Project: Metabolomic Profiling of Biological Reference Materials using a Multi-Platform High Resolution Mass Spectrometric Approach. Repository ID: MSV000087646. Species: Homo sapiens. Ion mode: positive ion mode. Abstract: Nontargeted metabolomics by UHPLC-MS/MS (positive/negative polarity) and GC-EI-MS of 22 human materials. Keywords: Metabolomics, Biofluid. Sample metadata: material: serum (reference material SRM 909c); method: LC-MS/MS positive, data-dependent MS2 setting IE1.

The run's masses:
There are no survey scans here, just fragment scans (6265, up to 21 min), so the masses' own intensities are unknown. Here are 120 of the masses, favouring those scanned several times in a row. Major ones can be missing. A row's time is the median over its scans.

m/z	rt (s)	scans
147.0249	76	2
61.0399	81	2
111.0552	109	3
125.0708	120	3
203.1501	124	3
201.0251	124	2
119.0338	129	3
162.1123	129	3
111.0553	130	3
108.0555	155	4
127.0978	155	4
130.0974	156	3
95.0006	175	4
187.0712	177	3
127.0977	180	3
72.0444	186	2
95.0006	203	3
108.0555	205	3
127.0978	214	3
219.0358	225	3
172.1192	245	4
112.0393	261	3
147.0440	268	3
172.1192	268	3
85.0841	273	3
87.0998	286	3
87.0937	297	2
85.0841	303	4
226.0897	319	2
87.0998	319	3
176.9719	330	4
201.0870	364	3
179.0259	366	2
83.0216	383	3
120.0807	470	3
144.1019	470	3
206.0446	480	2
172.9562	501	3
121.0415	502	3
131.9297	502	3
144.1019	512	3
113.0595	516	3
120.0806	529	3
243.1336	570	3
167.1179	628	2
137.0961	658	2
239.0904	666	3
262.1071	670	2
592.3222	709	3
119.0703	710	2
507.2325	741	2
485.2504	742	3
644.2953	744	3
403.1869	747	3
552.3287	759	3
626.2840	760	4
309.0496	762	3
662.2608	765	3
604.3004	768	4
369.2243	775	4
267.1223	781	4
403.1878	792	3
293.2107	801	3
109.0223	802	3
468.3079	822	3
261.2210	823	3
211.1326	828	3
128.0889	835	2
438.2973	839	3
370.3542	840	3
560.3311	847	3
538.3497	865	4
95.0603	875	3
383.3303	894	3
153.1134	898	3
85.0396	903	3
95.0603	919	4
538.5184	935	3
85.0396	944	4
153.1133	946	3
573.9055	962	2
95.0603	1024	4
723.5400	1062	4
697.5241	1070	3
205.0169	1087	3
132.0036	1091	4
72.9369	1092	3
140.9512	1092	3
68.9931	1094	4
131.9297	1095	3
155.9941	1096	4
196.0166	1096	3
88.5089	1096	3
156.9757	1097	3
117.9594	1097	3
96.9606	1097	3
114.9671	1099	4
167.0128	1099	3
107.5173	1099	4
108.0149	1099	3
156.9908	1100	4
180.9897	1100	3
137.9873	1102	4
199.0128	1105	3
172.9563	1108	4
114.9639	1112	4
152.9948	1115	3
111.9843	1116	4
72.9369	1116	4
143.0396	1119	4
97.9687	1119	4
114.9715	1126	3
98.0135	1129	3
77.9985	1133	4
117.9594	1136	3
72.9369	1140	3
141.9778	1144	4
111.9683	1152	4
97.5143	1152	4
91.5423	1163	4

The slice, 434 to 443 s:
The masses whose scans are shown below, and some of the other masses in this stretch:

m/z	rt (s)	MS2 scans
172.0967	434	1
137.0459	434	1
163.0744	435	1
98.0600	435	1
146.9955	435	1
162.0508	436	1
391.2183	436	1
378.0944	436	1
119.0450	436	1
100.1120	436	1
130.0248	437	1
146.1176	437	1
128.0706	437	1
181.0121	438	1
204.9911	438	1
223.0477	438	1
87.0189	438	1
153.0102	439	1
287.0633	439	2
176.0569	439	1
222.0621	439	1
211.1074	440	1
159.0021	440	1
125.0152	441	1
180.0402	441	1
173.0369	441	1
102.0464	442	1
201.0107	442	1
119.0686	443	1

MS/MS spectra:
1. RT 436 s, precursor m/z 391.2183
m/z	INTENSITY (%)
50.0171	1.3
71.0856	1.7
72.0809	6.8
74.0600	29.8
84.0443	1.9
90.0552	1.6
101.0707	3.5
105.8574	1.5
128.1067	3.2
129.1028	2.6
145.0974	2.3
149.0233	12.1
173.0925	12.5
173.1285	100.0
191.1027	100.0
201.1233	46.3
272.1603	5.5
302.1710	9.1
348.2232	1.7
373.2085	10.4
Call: Likely formula C16H30N4O7 ([M+H]+, ion C16H31N4O7+).

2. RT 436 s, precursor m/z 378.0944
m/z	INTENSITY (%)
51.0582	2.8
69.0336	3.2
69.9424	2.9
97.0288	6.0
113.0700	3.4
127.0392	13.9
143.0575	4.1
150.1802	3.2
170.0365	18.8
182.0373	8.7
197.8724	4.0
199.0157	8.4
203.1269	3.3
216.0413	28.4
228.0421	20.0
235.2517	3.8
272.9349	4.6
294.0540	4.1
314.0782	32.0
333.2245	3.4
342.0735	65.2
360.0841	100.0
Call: Precursor loses H2O to 360.0841, 2 H2O to 342.0735, CH2O2 + H2O to 314.0782, C6H10O5 to 216.0413. Small ions: 127.0392 C6H7O3+, 97.0288 C5H5O2+. Tentative formulas, best first: C16H21KNO7+, score 0.53. Top candidate: [M+K]+ of C16H21NO7. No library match.

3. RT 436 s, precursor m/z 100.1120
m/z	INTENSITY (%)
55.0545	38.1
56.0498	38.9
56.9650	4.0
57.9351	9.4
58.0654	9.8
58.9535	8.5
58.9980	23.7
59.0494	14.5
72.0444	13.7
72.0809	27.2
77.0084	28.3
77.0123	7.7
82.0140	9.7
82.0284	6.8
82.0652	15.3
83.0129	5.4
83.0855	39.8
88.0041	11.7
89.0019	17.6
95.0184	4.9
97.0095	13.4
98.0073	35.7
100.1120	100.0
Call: Precursor loses NH3 to 83.0855, C2H4 to 72.0809, C3H6 to 58.0654, C2H7N to 55.0545. Likely formula C6H13N ([M+H]+, ion C6H14N+).

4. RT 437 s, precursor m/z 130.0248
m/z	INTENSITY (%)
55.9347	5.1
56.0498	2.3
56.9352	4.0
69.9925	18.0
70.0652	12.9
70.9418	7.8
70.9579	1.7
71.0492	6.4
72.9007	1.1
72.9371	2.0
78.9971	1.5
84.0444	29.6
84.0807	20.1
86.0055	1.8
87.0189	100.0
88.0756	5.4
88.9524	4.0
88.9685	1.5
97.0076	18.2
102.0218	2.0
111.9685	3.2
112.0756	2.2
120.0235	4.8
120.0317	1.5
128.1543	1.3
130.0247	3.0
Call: Likely formula C3H3N3O3 ([M+H]+, ion C3H4N3O3+). Class: Triazines.
Possible structures for C3H3N3O3 [M+H]+ (probability): Cyanuric acid, Oc1nc(O)nc(O)n1 0.21 | not listed 0.79

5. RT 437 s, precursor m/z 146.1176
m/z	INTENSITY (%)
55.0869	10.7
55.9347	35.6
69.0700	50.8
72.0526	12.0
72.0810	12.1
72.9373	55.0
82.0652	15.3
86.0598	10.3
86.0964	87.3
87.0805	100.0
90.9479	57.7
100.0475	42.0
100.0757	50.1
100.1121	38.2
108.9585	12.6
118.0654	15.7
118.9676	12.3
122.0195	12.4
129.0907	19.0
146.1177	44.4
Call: Ion formula C7H16NO2+; adduct and structure open. Class: Carboxylic acids and derivatives.

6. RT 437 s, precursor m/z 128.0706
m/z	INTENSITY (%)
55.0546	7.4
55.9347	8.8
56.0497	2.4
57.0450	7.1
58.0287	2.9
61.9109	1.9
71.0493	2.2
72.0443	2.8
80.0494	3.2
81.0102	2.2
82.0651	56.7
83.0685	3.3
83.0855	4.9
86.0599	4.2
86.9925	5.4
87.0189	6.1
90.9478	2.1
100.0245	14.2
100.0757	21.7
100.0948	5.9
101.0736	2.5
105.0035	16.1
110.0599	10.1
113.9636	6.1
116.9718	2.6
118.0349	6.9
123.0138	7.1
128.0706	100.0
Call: Ion formula C6H10NO2+; adduct and structure open. Class: Carboxylic acids and derivatives.

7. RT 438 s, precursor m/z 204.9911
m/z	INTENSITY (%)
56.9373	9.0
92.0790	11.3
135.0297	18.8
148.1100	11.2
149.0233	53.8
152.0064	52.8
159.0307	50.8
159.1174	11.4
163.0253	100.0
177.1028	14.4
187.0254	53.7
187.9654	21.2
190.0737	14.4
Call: Precursor loses NH3 to 187.9654. No formula scored well. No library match.

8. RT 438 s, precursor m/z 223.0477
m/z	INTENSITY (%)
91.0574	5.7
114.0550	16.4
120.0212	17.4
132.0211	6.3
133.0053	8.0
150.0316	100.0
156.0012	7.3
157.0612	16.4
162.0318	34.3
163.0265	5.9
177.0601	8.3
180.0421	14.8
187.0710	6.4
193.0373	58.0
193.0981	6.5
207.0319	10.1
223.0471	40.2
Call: Precursor loses CH2O to 193.0373, HNCO to 180.0421. Small ions: 157.0612 C6H9N2O3+, 114.0550 C5H8NO2+. Tentative formulas, best first: C6H12N2O5P+, score 0.17. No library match.

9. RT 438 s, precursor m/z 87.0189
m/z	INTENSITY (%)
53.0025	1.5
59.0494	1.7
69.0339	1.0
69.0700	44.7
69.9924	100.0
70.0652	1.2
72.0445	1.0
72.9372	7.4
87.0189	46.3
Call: Likely formula C2H2N2O2 ([M+H]+, ion C2H3N2O2+).

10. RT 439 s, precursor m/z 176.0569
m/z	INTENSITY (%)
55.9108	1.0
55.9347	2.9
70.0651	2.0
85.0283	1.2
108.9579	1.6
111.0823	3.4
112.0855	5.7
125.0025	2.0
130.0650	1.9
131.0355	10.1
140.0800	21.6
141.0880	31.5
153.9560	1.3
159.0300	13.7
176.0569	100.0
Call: Precursor loses NH3 to 159.0300, HCl to 140.0800, CH3NO to 131.0355. Small ions: 130.0650 C9H8N+, 70.0651 C4H8N+. No formula scored well. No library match.

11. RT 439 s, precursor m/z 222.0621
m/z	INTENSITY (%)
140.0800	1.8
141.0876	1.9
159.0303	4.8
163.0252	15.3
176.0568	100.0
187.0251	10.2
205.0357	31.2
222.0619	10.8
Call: Precursor loses NH3 to 205.0357, H2O + NH3 to 187.0251, CH2O2 to 176.0568. Ion formula probably C7H13N2O4S+. The selected precursor is its M+1 isotope peak.

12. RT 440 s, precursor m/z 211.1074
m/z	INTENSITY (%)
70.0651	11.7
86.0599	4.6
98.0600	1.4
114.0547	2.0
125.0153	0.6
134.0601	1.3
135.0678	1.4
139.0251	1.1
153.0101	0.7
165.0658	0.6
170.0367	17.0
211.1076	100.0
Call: Likely formula C10H14N2O3 ([M+H]+, ion C10H15N2O3+). Class: Carboxylic acids and derivatives.
Possible structures for C10H14N2O3 [M+H]+ (probability): Cyclic-Pro-hyp, O=C1C2CC(O)CN2C(=O)C2CCCN12 0.36 | C=CCC1C(=O)N2CCCC2C(=O)N1O 0.05 | O=C1C2C(O)CCN2C(=O)C2CCCN12 (in silico) 0.04 | not listed 0.55

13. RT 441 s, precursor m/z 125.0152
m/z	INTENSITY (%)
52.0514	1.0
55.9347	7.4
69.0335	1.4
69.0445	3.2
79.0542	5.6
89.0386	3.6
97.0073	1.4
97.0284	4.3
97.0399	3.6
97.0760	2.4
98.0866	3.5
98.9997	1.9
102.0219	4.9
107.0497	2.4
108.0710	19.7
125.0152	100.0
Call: Precursor loses HCl to 89.0386. Ion formula C7H6Cl+; adduct and structure open. May be an in-source fragment.

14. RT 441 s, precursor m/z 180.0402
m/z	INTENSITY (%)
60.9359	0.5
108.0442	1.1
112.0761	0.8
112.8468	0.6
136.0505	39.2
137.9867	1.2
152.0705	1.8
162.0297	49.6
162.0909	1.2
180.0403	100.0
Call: Ion formula C7H6N3O3+; adduct and structure open.

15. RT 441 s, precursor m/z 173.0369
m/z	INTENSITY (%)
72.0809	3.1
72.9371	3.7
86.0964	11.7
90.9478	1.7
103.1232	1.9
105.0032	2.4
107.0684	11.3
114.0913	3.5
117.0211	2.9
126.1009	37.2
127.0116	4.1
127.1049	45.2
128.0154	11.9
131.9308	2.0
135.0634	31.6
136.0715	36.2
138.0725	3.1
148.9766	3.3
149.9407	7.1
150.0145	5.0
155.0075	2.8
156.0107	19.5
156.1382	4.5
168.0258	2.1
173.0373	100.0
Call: Precursor loses NH3 to 156.0107, CH3NO to 128.0154. No formula scored well. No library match.

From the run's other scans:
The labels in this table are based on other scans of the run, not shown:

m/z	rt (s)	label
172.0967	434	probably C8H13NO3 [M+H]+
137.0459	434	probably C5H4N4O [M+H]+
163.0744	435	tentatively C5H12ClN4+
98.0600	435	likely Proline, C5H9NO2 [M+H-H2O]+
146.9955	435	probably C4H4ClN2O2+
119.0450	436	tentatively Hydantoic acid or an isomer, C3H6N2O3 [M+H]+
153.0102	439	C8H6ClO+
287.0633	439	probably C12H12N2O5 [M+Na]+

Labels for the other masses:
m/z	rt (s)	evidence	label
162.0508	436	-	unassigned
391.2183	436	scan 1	probably C16H30N4O7 [M+H]+
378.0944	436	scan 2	unassigned
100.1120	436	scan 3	probably C6H13N [M+H]+
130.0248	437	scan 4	probably C3H3N3O3 [M+H]+
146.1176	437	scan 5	C7H16NO2+
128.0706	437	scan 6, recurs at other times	C6H10NO2+ (perhaps background, or a peak's tail)
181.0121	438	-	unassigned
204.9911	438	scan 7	unassigned
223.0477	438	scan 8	unassigned
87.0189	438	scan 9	probably C2H2N2O2 [M+H]+
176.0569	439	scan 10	unassigned
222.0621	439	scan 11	perhaps an isotope peak of C7H13N2O4S+
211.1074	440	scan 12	probably C10H14N2O3 [M+H]+
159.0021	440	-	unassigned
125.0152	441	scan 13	probably C7H6Cl+
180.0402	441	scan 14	C7H6N3O3+
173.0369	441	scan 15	unassigned
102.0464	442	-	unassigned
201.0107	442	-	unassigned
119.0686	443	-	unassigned